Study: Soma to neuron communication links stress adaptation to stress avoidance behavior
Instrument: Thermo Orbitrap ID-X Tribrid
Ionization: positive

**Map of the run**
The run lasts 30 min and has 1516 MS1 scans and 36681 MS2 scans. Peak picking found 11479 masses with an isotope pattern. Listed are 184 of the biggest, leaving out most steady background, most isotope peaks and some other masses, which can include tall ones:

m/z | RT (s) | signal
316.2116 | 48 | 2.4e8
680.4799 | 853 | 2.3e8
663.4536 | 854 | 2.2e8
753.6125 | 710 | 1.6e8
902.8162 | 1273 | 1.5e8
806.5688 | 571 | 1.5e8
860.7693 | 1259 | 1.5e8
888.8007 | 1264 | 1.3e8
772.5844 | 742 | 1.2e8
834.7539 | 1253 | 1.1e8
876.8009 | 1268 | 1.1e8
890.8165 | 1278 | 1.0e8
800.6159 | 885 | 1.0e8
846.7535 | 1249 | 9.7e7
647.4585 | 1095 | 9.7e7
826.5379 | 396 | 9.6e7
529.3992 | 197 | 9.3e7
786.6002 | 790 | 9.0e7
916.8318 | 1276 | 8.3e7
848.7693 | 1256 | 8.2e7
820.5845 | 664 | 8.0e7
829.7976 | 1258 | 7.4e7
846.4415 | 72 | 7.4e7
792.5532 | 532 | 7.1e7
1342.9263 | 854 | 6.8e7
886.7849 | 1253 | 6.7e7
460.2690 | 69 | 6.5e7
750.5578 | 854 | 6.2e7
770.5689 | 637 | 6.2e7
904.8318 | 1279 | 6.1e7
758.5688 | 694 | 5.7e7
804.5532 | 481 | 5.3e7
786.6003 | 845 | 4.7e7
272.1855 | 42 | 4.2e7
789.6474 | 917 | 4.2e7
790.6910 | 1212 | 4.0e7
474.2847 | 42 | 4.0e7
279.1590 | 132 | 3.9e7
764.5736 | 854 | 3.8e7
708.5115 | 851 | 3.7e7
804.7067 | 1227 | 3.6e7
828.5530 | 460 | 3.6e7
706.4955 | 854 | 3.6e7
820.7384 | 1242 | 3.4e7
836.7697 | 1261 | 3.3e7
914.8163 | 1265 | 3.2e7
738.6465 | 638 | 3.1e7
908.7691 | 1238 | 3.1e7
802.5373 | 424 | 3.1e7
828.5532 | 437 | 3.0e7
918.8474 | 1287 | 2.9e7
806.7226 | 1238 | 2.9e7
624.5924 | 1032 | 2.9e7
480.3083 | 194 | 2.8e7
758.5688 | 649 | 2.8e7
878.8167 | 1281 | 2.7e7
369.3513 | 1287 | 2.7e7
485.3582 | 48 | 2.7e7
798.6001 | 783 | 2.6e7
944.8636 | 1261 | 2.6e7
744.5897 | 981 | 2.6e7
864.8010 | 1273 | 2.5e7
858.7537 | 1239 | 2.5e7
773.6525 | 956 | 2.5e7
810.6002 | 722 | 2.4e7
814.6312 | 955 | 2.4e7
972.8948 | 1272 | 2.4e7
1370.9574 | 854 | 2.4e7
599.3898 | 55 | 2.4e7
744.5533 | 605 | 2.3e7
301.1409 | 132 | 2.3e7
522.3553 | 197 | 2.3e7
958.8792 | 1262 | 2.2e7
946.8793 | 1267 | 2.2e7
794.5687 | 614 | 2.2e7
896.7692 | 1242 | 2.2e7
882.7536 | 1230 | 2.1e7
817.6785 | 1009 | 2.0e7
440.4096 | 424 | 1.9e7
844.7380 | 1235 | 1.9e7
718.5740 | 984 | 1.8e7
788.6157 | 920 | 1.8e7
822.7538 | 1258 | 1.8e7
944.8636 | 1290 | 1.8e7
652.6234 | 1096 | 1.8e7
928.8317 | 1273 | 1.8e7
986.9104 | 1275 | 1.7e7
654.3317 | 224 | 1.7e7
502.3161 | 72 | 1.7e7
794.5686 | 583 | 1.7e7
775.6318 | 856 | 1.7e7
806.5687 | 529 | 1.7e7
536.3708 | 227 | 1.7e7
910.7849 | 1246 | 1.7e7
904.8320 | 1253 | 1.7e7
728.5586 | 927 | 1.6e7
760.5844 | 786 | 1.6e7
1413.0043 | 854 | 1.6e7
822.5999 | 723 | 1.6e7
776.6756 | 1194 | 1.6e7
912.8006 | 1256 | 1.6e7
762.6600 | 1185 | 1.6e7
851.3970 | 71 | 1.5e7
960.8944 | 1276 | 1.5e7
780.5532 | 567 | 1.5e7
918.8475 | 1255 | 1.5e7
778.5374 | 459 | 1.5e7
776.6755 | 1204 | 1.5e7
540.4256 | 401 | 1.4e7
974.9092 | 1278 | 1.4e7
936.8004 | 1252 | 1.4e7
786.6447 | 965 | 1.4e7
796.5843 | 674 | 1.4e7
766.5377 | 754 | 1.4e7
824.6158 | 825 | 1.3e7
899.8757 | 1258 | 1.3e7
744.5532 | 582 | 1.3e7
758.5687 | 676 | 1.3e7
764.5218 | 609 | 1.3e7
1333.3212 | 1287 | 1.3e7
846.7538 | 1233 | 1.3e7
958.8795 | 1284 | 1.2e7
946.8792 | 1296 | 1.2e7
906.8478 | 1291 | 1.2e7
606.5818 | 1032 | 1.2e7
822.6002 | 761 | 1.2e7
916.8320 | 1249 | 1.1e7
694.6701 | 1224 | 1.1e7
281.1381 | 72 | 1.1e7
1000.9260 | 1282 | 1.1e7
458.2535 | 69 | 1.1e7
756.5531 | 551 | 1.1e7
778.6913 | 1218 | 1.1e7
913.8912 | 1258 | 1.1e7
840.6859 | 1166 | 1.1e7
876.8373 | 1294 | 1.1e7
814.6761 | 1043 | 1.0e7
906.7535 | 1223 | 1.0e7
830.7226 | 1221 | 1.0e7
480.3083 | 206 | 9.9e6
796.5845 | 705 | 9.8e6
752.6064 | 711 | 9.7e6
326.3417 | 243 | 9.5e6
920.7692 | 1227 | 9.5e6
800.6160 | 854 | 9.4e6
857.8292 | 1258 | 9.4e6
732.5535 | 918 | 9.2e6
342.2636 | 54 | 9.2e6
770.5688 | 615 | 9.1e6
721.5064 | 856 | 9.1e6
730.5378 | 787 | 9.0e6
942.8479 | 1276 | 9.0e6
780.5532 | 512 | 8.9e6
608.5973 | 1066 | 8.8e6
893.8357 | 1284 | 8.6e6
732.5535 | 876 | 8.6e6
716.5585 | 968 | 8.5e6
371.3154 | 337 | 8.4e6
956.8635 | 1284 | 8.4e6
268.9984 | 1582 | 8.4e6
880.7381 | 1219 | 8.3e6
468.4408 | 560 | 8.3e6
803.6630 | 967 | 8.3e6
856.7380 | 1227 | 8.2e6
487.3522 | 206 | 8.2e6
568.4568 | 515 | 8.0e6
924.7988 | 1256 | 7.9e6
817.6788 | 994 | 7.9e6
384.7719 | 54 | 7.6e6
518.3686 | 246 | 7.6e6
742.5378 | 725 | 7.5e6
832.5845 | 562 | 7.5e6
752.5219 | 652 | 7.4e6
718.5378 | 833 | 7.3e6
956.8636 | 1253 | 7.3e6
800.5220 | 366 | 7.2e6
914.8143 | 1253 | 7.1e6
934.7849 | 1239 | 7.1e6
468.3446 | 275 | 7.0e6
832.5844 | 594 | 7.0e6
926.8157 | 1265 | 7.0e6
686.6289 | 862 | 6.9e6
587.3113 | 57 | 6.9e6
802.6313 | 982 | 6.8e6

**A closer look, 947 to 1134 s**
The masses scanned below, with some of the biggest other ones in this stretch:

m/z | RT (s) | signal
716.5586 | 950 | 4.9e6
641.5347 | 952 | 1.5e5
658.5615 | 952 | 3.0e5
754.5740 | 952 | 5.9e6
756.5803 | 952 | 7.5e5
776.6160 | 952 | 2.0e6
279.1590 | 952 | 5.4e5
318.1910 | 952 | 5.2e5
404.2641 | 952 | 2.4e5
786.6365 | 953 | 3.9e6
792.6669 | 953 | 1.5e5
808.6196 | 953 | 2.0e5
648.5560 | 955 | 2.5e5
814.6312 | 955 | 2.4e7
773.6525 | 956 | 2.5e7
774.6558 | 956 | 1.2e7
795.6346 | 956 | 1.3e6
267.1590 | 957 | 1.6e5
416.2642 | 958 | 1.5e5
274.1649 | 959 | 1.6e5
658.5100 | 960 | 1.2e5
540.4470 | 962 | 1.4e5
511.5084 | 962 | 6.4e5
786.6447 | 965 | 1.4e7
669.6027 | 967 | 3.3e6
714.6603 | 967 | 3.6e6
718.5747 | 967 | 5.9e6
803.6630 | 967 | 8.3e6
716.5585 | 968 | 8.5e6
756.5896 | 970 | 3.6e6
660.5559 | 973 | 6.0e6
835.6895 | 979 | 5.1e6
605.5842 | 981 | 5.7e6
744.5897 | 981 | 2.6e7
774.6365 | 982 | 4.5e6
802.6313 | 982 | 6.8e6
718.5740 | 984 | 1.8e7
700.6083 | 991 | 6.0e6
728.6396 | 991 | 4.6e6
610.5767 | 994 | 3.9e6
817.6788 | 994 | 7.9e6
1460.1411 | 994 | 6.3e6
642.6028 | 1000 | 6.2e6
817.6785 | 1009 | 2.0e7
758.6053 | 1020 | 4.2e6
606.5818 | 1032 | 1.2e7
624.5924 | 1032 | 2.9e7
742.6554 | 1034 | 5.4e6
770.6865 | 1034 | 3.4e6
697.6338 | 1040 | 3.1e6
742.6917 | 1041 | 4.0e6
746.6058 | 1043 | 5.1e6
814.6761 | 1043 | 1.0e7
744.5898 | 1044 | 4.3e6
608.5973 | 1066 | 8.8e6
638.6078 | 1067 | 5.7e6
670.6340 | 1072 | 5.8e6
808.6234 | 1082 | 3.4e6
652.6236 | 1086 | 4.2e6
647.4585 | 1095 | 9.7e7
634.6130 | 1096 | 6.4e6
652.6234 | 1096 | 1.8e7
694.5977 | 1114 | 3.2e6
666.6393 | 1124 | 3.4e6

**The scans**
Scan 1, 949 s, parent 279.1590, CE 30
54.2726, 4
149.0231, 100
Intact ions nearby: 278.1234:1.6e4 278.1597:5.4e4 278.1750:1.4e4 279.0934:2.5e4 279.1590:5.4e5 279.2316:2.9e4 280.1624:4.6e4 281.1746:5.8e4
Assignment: Ion formula C16H23O4+; adduct and structure open. Class: Benzene and substituted derivatives. This scan alone may not settle the call.
Structure candidates for C16H22O4 [M+H]+, most likely first: Diisobutyl phthalate, CC(C)COC(=O)c1ccccc1C(=O)OCC(C)C: 0.23 | Dibutyl phthalate, CCCCOC(=O)c1ccccc1C(=O)OCCCC: 0.07 | MEHP, CCCCC(CC)COC(=O)c1ccccc1C(=O)O: 0.05 | Octyl hydrogen phthalate, CCCCCCCCOC(=O)c1ccccc1C(=O)O: 0.05 | not listed: 0.60
Peak formulas, by exact mass: 149.0231 C8H5O3+

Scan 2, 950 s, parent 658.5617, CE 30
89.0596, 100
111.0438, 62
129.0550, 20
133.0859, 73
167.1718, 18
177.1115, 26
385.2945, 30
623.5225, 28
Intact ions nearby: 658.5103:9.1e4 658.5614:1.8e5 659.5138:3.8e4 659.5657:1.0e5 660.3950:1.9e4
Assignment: C38H76NO7+; most likely C38H72O7 as [M+NH4]+. No structure assigned.
Structure candidates for C38H72O7 [M+NH4]+, most likely first: CCCCCCCCCCCCCCCC(=O)OCC(OC(=O)CCCCCCCCCCCCCCC)C1OCC(O)C1O (in silico): 0.07 | CC(C)CCCCCCCCCCCCC(=O)OCC(OC(=O)CCCCCCCCCCCCC(C)C)C1OCC(O)C1O (in silico): 0.06 | CCCCCCCCCCCCCCCC(=O)OC(CO)C1OCC(O)C1OC(=O)CCCCCCCCCCCCCCC: 0.04 | not listed: 0.83
Peak formulas, by exact mass: 623.5225 C38H71O6+ (loss of H2O + NH3) | 385.2945 C22H41O5+ | 129.0550 C6H9O3+ | 111.0438 C6H7O2+

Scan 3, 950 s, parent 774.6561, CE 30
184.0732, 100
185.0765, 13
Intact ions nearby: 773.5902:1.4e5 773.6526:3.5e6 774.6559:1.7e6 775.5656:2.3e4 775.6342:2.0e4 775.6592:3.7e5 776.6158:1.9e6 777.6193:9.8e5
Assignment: [M+H]+ of SM 39:1;O2, C44H89N2O6P. What was isolated is the M+1 isotope of that ion.

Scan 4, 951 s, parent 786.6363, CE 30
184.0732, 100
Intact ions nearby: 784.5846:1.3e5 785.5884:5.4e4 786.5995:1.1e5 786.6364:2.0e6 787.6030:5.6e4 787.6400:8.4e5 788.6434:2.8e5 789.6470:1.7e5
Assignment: Ion formula probably C45H89NO7P+. Class: Glycerophospholipids.
Peak formulas, by exact mass: 184.0732 C5H15NO4P+

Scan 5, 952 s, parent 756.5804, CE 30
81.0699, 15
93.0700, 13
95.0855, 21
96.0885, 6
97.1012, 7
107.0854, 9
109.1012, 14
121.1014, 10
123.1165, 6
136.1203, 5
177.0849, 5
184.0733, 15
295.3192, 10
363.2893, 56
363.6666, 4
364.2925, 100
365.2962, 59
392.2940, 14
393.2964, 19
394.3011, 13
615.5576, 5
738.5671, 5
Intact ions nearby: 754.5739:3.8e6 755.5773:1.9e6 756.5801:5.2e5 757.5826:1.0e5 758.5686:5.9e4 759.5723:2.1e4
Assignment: Low-mass fragments fit 123.1165 C9H15+, 121.1014 C9H13+, 109.1012 C8H13+, 107.0854 C8H11+, 97.1012 C7H13+, 95.0855 C7H11+, 93.0700 C7H9+, 81.0699 C6H9+.

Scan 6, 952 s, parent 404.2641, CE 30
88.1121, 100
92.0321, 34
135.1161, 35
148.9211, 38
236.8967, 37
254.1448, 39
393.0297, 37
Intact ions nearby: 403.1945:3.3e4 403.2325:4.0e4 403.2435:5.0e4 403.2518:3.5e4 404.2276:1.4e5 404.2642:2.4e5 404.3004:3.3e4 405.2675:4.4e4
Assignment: Ion formula probably C20H38NO7+. This scan alone may not settle the call. Much of the strong signal is not assigned to this ion.

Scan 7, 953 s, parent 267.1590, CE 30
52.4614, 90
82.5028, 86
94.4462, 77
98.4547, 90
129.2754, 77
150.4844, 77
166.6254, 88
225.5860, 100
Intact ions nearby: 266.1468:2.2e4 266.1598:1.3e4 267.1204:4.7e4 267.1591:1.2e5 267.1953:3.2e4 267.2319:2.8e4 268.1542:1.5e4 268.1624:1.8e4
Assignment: Ion formula probably C15H23O4+. This scan alone may not settle the call. Much of the strong signal is not assigned to this ion.

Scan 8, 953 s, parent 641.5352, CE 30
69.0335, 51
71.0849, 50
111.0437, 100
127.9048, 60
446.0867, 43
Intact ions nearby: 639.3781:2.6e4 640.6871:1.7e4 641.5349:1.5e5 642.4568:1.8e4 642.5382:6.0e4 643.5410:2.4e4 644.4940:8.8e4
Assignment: Ion formula probably C38H73O7+. Another ion of the same compound would help confirm this.
Peak formulas, by exact mass: 111.0437 C6H7O2+ | 71.0849 C5H11+ | 69.0335 C4H5O+

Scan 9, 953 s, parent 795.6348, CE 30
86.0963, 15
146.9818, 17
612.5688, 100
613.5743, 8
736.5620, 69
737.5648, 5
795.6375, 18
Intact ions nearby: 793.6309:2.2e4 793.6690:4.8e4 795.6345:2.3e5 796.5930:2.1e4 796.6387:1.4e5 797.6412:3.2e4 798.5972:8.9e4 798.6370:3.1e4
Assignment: C44H89N2NaO6P+; most likely C44H89N2O6P as [M+Na]+. No structure assigned. Class: Sphingolipids.
Peak formulas, by exact mass: 795.6375 precursor | 736.5620 C41H80NNaO6P+ (loss of C3H9N) | 146.9818 C2H5NaO4P+ | 86.0963 C5H12N+

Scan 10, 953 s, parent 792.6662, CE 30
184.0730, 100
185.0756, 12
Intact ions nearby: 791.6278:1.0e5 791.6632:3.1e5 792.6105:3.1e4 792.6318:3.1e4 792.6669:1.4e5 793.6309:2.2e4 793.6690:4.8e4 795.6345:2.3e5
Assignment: Ion formula probably C44H92N2O7P+. What was isolated is the M+1 isotope of that ion.

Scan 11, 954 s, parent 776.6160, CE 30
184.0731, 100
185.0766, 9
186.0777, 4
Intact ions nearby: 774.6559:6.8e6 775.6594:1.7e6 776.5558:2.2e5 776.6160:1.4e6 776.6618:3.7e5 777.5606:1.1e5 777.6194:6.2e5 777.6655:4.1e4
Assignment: Fragments are those of a phosphatidylcholine. Mass fits PC 35:0, C43H86NO8P, as [M+H]+. Only the total of carbons and double bonds is known.
Peak formulas, by exact mass: 184.0731 C5H15NO4P+

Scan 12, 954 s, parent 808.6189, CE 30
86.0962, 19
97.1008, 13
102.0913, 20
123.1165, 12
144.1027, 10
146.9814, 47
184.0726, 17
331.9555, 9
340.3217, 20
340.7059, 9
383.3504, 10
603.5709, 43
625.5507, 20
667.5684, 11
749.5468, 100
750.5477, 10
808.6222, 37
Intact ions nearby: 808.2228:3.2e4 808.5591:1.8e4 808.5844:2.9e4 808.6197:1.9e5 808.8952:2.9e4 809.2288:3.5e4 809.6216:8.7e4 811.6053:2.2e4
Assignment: Ion formula probably C45H88NNaO7P+.
Peak formulas, by exact mass: 808.6222 precursor | 625.5507 C40H74NaO3+ | 603.5709 C40H75O3+ | 383.3504 C24H47O3+ | 146.9814 C2H5NaO4P+ | 123.1165 C9H15+ | 102.0913 C5H12NO+ | 97.1008 C7H13+ | 86.0962 C5H12N+

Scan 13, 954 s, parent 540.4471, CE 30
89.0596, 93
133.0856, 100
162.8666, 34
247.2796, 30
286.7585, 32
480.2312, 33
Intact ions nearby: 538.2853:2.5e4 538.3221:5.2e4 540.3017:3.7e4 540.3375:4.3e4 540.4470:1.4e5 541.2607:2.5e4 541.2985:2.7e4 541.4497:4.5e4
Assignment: Ion formula probably C28H62NO8+.
Structure candidates for C28H58O8 [M+NH4]+, most likely first: CCCCCCCCCCCCCCOCCOCCOCCOCCOCCOCCOCCO: 0.23 | not listed: 0.77

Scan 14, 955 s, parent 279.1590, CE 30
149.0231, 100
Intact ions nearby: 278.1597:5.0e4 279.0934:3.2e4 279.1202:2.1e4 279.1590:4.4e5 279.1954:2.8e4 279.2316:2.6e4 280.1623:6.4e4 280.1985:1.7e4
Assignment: [M+H]+ of C16H22O4; best candidate, uncertain: MEHP, CCCCC(CC)COC(=O)c1ccccc1C(=O)O. Class: Benzene and substituted derivatives.
Structure candidates for C16H22O4 [M+H]+, most likely first: MEHP, CCCCC(CC)COC(=O)c1ccccc1C(=O)O: 0.65 | Octyl hydrogen phthalate, CCCCCCCCOC(=O)c1ccccc1C(=O)O: 0.04 | not listed: 0.31
Peak formulas, by exact mass: 149.0231 C8H5O3+

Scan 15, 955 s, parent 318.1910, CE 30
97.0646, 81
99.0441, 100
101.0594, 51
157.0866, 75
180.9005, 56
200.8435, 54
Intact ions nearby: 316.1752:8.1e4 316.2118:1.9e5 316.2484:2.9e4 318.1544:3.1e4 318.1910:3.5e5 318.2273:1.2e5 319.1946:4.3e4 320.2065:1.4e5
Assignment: Ion formula probably C15H28NO6+. This scan alone may not settle the call.
Peak formulas, by exact mass: 157.0866 C8H13O3+ | 101.0594 C5H9O2+ | 99.0441 C5H7O2+ | 97.0646 C6H9O+

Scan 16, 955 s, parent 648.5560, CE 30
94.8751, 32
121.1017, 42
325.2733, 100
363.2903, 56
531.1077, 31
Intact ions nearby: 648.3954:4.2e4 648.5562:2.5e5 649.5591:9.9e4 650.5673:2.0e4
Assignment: Ion formula probably C40H74NO5+.
Peak formulas, by exact mass: 325.2733 C20H37O3+ | 121.1017 C9H13+

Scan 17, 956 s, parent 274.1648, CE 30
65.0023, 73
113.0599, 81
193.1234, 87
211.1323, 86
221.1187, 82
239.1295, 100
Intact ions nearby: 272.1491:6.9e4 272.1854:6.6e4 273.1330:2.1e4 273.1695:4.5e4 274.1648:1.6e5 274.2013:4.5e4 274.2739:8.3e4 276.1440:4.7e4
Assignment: Ion formula probably C13H24NO5+. This scan alone may not settle the call.

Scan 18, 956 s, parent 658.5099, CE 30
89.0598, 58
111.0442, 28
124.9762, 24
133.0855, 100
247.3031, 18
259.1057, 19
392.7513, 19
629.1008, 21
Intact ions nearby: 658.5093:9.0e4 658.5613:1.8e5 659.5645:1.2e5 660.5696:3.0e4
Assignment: Ion formula probably C33H72NO11+. The spectrum may be mixed.
Structure candidates for C33H68O11 [M+NH4]+, most likely first: C13-Alcohol-10-ethoxylate, CCCCCCCCCCCCCOCCOCCOCCOCCOCCOCCOCCOCCOCCOCCO: 0.16 | not listed: 0.84
Peak formulas, by exact mass: 133.0855 C6H13O3+ | 111.0442 C6H7O2+ | 89.0598 C4H9O2+

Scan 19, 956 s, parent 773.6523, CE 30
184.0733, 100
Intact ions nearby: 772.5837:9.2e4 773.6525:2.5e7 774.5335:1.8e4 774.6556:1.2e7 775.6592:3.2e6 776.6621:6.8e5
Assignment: Appears at about the same time as scan 9, and together they fit one molecule, C44H89N2O6P, as [M+Na]+ there and [M+H]+ here. [M+H]+ of SM 39:1;O2, C44H89N2O6P.
Peak formulas, by exact mass: 184.0733 C5H15NO4P+

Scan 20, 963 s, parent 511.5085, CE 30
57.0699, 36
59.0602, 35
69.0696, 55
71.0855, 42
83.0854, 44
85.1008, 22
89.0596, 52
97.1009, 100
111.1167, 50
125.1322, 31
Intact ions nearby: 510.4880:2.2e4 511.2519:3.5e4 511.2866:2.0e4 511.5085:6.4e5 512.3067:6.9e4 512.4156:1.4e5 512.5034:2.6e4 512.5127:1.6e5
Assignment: Ion formula probably C33H67O3+.
Peak formulas, by exact mass: 125.1322 C9H17+ | 111.1167 C8H15+ | 97.1009 C7H13+ | 85.1008 C6H13+ | 83.0854 C6H11+ | 71.0855 C5H11+ | 69.0696 C5H9+ | 57.0699 C4H9+

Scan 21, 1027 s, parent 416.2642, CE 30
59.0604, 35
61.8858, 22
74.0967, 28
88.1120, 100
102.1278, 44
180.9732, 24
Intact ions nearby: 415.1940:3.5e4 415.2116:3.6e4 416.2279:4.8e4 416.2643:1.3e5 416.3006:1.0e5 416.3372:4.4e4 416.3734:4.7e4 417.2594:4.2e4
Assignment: Low-mass fragments fit 102.1278 C6H16N+, 88.1120 C5H14N+, 74.0967 C4H12N+, 59.0604 C2H7N2+. The spectrum may be mixed.

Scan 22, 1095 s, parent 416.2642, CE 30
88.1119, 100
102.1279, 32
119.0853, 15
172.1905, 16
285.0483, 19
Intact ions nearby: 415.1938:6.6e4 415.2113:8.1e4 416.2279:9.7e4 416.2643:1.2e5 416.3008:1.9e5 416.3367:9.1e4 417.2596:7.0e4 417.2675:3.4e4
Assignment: Low-mass fragments fit 119.0853 C9H11+, 102.1279 C6H16N+, 88.1119 C5H14N+. The spectrum may be mixed.

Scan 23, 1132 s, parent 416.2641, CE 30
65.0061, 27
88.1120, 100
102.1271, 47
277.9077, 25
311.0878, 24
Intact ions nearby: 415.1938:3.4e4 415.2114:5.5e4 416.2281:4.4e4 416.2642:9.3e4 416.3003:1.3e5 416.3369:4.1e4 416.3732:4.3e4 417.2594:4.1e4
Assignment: Low-mass fragments fit 102.1271 C6H16N+, 88.1120 C5H14N+. The spectrum may be mixed.

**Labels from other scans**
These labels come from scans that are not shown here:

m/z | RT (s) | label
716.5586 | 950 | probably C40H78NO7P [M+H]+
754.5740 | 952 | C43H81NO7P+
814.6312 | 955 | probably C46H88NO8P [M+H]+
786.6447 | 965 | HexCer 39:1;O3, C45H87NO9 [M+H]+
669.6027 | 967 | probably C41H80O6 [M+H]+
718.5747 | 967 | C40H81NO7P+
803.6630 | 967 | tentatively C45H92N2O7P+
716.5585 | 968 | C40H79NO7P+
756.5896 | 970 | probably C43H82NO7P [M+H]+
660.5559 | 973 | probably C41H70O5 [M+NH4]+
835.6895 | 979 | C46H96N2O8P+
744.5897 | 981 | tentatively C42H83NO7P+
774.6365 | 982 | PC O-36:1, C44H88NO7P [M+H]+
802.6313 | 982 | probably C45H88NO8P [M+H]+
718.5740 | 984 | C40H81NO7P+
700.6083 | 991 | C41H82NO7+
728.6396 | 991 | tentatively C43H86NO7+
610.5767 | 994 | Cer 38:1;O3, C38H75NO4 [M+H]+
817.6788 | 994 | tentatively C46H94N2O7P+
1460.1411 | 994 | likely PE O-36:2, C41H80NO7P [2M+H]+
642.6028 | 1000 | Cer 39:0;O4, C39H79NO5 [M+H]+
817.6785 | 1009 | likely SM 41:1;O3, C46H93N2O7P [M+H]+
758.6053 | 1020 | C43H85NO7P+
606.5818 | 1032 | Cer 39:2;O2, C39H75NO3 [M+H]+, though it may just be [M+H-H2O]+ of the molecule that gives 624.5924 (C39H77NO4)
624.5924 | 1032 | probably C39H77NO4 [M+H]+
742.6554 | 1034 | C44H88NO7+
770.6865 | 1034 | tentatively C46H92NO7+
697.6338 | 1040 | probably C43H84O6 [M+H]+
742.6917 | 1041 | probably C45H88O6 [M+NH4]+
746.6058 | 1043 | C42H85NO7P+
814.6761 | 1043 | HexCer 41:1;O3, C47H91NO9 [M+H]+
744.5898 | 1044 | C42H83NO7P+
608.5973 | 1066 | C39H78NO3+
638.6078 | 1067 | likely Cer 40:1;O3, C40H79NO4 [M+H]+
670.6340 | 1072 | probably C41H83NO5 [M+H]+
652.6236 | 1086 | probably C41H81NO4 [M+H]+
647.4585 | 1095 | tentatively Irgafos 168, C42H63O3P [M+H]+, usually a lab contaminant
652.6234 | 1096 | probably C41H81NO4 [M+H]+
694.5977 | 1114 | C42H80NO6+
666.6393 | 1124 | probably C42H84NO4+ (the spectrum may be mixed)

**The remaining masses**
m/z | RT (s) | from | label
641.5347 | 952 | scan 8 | tentatively C38H73O7+
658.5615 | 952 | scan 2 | probably C38H72O7 [M+NH4]+
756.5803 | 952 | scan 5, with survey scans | probably an isotope peak of 754.5740
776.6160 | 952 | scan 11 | PC 35:0, C43H86NO8P [M+H]+
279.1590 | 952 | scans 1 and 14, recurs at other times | tentatively MEHP, C16H22O4 [M+H]+, usually a lab contaminant (perhaps background, or a peak's tail)
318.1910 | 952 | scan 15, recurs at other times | tentatively C15H28NO6+ (perhaps background, or a peak's tail)
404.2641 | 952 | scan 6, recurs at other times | tentatively C20H38NO7+ (the spectrum may be mixed) (perhaps background, or a peak's tail)
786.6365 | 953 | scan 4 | tentatively C45H89NO7P+
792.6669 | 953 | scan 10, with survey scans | probably an isotope peak of 791.6635
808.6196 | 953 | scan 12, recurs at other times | tentatively C45H88NNaO7P+ (perhaps background, or a peak's tail)
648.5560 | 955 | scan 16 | tentatively C40H74NO5+
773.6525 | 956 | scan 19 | SM 39:1;O2, C44H89N2O6P [M+H]+
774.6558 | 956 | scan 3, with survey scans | probably an isotope peak of 773.6525
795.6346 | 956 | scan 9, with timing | probably [M+Na]+ of the molecule that gives 773.6525 (SM 39:1;O2)
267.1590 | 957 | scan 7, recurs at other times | tentatively C15H23O4+ (the spectrum may be mixed) (perhaps background, or a peak's tail)
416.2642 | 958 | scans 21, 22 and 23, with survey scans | probably an isotope peak of 413.2661
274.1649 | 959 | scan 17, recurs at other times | tentatively C13H24NO5+ (perhaps background, or a peak's tail)
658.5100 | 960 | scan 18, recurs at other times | tentatively C33H72NO11+ (the spectrum may be mixed) (perhaps background, or a peak's tail)
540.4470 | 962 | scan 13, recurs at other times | tentatively C28H62NO8+ (perhaps background, or a peak's tail)
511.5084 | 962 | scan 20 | tentatively C33H67O3+
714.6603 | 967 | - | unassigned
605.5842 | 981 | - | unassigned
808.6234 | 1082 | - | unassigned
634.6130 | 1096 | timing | probably [M+H-H2O]+ of the molecule that gives 652.6234 (C41H81NO4)

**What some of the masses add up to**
- At 956 s, 2 masses probably come from one molecule, SM 39:1;O2 (C44H89N2O6P): 773.6525 [M+H]+ and 795.6346 [M+Na]+.
- At 1096 s, 2 masses probably come from one molecule, C41H81NO4: 652.6234 [M+H]+ and 634.6130 [M+H-H2O]+.